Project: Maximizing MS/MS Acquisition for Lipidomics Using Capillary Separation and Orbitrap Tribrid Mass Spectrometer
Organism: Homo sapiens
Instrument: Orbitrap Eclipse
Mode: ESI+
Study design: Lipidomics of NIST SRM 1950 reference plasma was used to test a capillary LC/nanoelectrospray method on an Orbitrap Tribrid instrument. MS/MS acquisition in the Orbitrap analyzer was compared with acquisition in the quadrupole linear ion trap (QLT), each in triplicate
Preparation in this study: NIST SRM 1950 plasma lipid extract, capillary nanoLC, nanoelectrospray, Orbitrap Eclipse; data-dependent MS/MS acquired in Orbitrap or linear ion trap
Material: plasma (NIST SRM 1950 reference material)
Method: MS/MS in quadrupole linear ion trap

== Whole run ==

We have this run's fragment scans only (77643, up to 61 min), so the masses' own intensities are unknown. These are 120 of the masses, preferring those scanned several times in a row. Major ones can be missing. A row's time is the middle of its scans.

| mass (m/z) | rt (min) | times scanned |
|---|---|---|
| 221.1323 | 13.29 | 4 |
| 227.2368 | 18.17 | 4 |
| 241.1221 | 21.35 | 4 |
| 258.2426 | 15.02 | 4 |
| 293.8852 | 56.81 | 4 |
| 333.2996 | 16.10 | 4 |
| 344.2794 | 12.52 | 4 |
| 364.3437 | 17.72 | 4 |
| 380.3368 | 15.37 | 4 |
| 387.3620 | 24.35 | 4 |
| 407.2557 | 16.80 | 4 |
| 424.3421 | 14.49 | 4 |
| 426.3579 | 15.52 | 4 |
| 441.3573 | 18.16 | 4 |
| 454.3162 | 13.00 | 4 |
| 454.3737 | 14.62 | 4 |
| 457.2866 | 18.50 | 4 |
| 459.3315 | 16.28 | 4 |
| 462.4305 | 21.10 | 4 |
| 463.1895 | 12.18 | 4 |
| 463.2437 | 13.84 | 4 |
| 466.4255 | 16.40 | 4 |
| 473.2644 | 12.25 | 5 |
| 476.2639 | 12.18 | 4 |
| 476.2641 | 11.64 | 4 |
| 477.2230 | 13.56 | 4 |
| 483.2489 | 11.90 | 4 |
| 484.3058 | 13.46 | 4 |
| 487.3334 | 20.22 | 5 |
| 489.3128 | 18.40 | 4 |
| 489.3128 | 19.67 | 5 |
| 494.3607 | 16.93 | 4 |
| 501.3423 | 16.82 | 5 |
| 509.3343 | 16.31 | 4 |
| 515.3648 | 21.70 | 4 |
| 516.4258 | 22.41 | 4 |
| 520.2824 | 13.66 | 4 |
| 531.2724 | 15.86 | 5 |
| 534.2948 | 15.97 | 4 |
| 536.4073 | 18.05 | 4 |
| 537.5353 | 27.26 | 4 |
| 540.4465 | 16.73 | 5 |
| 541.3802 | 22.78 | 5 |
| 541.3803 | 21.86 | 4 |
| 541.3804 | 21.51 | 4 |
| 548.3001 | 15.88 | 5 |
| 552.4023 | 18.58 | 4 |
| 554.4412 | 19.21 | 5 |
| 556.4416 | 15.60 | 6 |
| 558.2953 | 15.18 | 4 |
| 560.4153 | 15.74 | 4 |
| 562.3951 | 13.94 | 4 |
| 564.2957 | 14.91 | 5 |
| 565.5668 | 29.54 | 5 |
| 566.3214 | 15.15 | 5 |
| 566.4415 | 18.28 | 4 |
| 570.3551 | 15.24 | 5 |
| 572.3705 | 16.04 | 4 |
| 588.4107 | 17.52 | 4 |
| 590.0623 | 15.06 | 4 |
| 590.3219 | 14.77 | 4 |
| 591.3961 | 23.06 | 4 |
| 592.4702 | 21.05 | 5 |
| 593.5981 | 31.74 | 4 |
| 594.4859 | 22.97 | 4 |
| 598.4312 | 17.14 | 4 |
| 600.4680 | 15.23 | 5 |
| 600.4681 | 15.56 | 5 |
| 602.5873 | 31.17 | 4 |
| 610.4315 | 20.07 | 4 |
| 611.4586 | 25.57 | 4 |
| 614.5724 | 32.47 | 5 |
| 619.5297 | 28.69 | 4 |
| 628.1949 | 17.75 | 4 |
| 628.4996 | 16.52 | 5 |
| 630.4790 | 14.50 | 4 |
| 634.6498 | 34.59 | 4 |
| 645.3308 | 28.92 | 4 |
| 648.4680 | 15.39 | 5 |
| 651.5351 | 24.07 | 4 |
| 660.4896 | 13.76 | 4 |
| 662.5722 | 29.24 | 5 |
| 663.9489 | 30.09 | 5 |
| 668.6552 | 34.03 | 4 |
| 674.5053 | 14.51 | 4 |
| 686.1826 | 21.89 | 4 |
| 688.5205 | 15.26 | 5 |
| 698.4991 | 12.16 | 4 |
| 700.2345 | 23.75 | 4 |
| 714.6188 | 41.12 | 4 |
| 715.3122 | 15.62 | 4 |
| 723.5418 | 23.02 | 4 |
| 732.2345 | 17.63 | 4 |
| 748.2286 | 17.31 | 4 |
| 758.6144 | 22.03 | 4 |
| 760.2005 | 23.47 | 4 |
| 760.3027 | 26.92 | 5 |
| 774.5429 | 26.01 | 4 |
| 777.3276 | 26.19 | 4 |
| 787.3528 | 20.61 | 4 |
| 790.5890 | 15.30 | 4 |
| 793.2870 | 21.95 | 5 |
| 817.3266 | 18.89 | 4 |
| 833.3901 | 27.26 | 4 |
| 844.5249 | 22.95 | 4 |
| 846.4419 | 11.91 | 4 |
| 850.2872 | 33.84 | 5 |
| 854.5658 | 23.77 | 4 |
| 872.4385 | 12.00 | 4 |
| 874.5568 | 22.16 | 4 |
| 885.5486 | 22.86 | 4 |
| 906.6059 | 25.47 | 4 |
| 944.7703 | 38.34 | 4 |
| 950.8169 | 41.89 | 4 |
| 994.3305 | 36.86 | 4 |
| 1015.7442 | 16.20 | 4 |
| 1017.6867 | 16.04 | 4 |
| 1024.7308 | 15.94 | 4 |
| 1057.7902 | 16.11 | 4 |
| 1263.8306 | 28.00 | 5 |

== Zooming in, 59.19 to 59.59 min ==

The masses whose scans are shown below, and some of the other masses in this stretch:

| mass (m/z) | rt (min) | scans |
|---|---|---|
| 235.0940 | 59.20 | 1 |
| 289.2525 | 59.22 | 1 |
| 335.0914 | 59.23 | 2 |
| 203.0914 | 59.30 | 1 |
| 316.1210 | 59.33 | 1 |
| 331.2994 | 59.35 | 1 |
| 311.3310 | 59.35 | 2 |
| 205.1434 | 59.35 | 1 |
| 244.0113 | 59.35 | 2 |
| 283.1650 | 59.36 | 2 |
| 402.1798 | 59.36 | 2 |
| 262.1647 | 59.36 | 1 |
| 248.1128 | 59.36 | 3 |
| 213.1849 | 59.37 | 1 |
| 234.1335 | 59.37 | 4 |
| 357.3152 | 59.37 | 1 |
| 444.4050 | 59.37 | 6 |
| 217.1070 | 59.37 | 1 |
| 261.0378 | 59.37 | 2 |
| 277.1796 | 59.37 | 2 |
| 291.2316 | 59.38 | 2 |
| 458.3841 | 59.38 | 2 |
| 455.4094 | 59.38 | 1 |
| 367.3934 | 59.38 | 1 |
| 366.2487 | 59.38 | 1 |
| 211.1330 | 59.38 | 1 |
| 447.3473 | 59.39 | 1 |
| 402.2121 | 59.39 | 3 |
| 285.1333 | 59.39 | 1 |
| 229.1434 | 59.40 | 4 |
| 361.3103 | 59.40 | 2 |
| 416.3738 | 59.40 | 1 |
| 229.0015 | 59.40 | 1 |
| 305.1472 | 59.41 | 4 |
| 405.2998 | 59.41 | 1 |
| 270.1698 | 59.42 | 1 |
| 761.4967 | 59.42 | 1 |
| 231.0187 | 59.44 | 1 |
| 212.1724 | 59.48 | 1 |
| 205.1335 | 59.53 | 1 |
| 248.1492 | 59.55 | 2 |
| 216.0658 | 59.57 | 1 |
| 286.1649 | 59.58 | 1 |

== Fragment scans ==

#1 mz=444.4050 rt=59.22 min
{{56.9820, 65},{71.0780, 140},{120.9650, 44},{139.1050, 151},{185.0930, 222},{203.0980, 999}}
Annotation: Best ion formula, uncertain: C26H54NO4+. A better scan would help confirm this. Some main peaks are unassigned, so the spectrum may be mixed.

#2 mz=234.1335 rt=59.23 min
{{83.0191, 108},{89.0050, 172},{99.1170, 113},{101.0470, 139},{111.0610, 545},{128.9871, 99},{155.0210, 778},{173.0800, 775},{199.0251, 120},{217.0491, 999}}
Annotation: Best ion formula, uncertain: C10H20NO5+. Some main peaks are unassigned, so the spectrum may be mixed.

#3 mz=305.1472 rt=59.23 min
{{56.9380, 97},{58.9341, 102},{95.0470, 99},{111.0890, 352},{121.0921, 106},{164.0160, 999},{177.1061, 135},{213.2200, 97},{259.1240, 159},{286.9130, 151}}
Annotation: Best ion formula, uncertain: C14H22N2NaO4+. Another ion of the same compound would help confirm this. Some main peaks are unassigned, so the spectrum may be mixed.

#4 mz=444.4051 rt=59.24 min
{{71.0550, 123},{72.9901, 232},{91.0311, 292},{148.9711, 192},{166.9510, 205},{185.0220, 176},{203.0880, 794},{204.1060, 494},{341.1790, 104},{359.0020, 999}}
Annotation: Best ion formula, uncertain: C26H54NO4+. A better scan would help confirm this. Some main peaks are unassigned, so the spectrum may be mixed.

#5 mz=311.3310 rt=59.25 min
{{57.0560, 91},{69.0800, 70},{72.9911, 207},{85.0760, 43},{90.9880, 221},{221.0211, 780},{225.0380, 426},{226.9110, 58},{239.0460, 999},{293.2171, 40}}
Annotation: Reads as siloxane background ion. A better scan would help confirm this.

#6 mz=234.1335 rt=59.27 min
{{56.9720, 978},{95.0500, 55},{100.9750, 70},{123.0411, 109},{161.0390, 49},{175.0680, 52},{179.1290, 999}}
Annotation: Best ion formula, uncertain: C10H20NO5+. A better scan would help confirm this. Some main peaks are unassigned, so the spectrum may be mixed.

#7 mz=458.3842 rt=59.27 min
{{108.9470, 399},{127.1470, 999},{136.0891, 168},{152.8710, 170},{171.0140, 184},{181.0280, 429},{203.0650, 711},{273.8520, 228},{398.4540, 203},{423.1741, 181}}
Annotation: Best ion formula, uncertain: C26H52NO5+. Some main peaks are unassigned, so the spectrum may be mixed.

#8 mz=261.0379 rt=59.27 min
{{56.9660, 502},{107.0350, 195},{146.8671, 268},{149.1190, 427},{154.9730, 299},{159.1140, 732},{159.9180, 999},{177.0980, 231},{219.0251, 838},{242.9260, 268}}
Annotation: No confident formula. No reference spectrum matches.

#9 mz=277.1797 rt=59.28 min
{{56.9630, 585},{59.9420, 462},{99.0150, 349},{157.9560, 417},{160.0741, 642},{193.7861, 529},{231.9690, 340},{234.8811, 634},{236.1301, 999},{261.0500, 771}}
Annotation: Best ion formula, uncertain: C17H25O3+. A better scan would help confirm this. Some main peaks are unassigned, so the spectrum may be mixed.

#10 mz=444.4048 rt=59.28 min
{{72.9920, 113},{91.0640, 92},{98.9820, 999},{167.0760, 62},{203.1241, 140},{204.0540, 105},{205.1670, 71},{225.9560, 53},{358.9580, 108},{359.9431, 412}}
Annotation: Best ion formula, uncertain: C26H54NO4+. Some main peaks are unassigned, so the spectrum may be mixed.

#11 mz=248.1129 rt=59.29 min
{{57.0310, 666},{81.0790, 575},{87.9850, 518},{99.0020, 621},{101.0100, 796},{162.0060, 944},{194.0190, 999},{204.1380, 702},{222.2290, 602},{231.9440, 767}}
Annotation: Best ion formula, uncertain: C10H18NO6+. Some main peaks are unassigned, so the spectrum may be mixed.

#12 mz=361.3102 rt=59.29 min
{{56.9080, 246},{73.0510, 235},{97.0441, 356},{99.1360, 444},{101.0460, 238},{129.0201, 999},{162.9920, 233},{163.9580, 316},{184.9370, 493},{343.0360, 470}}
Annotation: No confident formula. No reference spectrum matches.

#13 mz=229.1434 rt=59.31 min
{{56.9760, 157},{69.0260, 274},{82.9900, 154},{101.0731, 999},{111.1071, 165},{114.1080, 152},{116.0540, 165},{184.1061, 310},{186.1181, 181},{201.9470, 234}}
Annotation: Best ion formula, uncertain: C12H21O4+. Another ion of the same compound would help confirm this. Some main peaks are unassigned, so the spectrum may be mixed.

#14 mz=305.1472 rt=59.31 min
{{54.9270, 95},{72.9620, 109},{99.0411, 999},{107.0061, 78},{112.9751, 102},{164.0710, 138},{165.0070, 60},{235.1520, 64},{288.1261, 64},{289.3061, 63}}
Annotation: Best ion formula, uncertain: C14H22N2NaO4+.
Peak assignments:
164.0710 C9H10NO2+
99.0411 C3H8NaO2+

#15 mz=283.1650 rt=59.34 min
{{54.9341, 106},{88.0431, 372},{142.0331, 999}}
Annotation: Best ion formula, uncertain: C14H23N2O4+. A better scan would help confirm this. Some main peaks are unassigned, so the spectrum may be mixed.

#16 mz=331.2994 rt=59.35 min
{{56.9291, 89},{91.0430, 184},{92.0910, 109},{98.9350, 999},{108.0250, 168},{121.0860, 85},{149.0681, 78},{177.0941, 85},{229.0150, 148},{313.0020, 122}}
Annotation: No confident formula. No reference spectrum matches.

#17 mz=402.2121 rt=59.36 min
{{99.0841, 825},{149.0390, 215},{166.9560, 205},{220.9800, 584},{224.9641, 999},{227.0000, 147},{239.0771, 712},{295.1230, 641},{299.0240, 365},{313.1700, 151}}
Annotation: Reads as siloxane background ion. A better scan would help confirm this.

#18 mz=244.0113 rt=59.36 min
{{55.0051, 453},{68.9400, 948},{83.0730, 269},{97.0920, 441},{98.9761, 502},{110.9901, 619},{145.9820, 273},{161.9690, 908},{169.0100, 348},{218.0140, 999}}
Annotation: No confident formula. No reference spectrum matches.

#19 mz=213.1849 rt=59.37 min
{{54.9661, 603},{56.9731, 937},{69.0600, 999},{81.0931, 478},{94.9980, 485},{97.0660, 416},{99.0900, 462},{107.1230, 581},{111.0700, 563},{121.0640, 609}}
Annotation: Best ion formula, uncertain: C13H25O2+. Some main peaks are unassigned, so the spectrum may be mixed.

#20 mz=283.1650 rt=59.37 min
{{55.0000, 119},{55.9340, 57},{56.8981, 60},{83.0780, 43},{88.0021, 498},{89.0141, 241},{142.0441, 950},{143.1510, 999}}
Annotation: Best ion formula, uncertain: C14H23N2O4+. A better scan would help confirm this. Some main peaks are unassigned, so the spectrum may be mixed.

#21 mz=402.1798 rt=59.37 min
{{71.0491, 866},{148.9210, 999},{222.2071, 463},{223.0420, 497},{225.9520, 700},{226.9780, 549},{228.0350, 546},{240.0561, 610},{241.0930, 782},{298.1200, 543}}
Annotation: No confident formula. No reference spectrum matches.

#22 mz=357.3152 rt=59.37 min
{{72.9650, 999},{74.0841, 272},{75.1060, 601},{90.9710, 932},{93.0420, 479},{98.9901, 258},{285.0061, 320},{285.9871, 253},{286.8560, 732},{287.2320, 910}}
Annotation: No confident formula. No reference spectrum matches.

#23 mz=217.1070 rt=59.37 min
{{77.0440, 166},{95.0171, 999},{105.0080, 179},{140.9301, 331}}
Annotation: Best ion formula, uncertain: C10H17O5+. Another ion of the same compound would help confirm this. Some main peaks are unassigned, so the spectrum may be mixed.

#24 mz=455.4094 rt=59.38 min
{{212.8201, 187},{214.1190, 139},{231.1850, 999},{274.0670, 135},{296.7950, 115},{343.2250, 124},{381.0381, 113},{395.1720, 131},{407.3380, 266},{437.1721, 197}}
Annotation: Best ion formula, uncertain: C28H55O4+. A better scan would help confirm this.

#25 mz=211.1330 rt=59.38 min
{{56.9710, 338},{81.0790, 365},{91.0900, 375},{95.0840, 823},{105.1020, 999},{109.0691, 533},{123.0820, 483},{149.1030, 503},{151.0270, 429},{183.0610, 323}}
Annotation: Best ion formula, uncertain: C12H19O3+. Some main peaks are unassigned, so the spectrum may be mixed.

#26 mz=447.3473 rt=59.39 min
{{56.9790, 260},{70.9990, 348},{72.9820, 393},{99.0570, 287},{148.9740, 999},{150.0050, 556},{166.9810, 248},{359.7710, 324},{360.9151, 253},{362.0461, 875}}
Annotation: Best ion formula, uncertain: C28H47O4+. A better scan would help confirm this. Some main peaks are unassigned, so the spectrum may be mixed.

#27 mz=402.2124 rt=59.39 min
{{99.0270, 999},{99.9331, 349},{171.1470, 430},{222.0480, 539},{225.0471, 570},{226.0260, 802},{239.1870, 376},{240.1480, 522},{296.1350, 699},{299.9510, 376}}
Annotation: Reads as siloxane background ion. A better scan would help confirm this.

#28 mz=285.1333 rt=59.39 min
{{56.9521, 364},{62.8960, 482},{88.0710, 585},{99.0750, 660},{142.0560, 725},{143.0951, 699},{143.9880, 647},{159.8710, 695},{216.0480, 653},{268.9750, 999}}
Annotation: No confident formula. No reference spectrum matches.

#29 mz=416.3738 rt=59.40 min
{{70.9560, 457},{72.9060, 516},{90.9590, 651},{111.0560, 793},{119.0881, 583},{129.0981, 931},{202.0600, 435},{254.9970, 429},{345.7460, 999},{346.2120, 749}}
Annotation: Best ion formula, uncertain: C24H50NO4+. Some main peaks are unassigned, so the spectrum may be mixed.

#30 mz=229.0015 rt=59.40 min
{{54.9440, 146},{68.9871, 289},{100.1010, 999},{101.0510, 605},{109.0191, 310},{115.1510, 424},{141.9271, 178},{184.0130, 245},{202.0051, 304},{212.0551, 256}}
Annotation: No confident formula. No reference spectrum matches.

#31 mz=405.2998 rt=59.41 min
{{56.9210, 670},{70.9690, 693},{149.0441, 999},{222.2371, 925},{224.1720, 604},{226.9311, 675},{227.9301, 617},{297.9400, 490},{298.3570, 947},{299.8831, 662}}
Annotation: No confident formula. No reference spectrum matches.

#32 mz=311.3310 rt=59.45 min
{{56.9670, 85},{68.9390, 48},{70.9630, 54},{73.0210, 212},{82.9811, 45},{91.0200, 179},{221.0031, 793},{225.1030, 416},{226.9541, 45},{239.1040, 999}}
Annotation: Reads as siloxane background ion. A better scan would help confirm this.

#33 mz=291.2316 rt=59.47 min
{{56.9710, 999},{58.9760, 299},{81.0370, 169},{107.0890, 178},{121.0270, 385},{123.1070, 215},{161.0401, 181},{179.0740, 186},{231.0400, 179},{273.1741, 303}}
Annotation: Best ion formula, uncertain: C19H31O2+. Some main peaks are unassigned, so the spectrum may be mixed.

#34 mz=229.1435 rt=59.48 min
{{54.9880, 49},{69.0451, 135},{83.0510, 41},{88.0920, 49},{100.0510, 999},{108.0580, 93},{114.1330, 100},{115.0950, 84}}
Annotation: Best ion formula, uncertain: C12H21O4+. Another ion of the same compound would help confirm this.

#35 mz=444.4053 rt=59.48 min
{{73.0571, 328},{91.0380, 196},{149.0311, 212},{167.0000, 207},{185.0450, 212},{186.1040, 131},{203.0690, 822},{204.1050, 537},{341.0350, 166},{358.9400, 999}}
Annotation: The ion is C26H54NO4+. A better scan would help confirm this. Some main peaks are unassigned, so the spectrum may be mixed.

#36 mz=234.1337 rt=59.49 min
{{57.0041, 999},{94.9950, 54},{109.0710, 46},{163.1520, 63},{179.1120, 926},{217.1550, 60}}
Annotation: The ion is C10H20NO5+. A better scan would help confirm this. Some main peaks are unassigned, so the spectrum may be mixed.

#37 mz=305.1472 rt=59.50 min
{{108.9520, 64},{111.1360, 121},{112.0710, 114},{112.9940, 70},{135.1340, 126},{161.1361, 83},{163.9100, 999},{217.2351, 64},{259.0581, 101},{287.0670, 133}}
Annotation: Best ion formula, uncertain: C14H22N2NaO4+. Another ion of the same compound would help confirm this. Some main peaks are unassigned, so the spectrum may be mixed.

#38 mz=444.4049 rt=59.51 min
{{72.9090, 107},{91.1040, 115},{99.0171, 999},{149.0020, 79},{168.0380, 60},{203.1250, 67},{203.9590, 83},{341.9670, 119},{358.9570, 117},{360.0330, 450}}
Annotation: Best ion formula, uncertain: C26H54NO4+. Some main peaks are unassigned, so the spectrum may be mixed.

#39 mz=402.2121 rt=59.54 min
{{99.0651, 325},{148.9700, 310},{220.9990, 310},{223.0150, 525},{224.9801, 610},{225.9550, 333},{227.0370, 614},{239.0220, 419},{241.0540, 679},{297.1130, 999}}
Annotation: Reads as siloxane background ion. A better scan would help confirm this.

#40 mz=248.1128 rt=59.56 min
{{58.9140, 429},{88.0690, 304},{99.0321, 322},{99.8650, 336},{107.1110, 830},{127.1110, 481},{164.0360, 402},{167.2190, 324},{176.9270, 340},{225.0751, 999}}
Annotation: Best ion formula, uncertain: C10H18NO6+.

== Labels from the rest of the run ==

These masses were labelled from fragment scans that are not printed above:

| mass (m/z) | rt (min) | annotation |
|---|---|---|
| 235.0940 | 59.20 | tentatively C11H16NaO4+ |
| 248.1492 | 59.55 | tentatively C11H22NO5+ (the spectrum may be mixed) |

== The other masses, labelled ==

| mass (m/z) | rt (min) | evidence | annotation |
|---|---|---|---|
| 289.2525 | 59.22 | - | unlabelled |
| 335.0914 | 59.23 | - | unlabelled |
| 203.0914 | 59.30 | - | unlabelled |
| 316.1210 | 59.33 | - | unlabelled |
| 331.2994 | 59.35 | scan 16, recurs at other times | unlabelled (perhaps background, or a peak's tail) |
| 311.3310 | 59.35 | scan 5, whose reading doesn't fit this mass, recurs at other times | unlabelled (perhaps background, or a peak's tail) |
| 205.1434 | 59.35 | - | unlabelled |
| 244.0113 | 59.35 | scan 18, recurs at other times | unlabelled (perhaps background, or a peak's tail) |
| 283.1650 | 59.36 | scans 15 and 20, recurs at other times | tentatively C14H23N2O4+ (the spectrum may be mixed) (perhaps background, or a peak's tail) |
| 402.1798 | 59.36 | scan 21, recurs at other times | unlabelled (perhaps background, or a peak's tail) |
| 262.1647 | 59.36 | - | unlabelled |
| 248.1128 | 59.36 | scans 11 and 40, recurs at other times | tentatively C10H18NO6+ (the spectrum may be mixed) (perhaps background, or a peak's tail) |
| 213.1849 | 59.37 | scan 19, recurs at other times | tentatively C13H25O2+ (the spectrum may be mixed) (perhaps background, or a peak's tail) |
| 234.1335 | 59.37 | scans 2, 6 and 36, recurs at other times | tentatively C10H20NO5+ (the spectrum may be mixed) (perhaps background, or a peak's tail) |
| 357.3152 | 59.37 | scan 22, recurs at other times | unlabelled (perhaps background, or a peak's tail) |
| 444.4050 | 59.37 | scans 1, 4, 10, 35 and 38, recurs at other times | tentatively C26H54NO4+ (the spectrum may be mixed) (perhaps background, or a peak's tail) |
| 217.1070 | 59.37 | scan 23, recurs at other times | tentatively C10H17O5+ (the spectrum may be mixed) (perhaps background, or a peak's tail) |
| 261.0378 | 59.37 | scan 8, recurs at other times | unlabelled (perhaps background, or a peak's tail) |
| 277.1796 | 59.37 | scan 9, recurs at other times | tentatively C17H25O3+ (the spectrum may be mixed) (perhaps background, or a peak's tail) |
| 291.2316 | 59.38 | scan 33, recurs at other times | tentatively C19H31O2+ (the spectrum may be mixed) (perhaps background, or a peak's tail) |
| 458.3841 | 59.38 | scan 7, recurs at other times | tentatively C26H52NO5+ (the spectrum may be mixed) (perhaps background, or a peak's tail) |
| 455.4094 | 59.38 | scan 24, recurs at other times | tentatively C28H55O4+ (perhaps background, or a peak's tail) |
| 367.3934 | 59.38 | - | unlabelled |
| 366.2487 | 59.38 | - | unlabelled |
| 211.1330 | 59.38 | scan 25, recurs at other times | tentatively C12H19O3+ (the spectrum may be mixed) (perhaps background, or a peak's tail) |
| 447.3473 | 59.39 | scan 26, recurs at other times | tentatively C28H47O4+ (the spectrum may be mixed) (perhaps background, or a peak's tail) |
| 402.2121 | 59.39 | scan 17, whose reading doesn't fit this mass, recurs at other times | unlabelled (perhaps background, or a peak's tail) |
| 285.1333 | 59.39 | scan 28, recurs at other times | unlabelled (perhaps background, or a peak's tail) |
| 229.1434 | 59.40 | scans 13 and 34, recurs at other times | tentatively C12H21O4+ (the spectrum may be mixed) (perhaps background, or a peak's tail) |
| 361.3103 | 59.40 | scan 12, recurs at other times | unlabelled (perhaps background, or a peak's tail) |
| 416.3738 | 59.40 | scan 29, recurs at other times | tentatively C24H50NO4+ (the spectrum may be mixed) (perhaps background, or a peak's tail) |
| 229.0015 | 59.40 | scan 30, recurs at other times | unlabelled (perhaps background, or a peak's tail) |
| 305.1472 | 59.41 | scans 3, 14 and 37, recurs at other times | tentatively C14H22N2NaO4+ (the spectrum may be mixed) (perhaps background, or a peak's tail) |
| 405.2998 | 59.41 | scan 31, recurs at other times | unlabelled (perhaps background, or a peak's tail) |
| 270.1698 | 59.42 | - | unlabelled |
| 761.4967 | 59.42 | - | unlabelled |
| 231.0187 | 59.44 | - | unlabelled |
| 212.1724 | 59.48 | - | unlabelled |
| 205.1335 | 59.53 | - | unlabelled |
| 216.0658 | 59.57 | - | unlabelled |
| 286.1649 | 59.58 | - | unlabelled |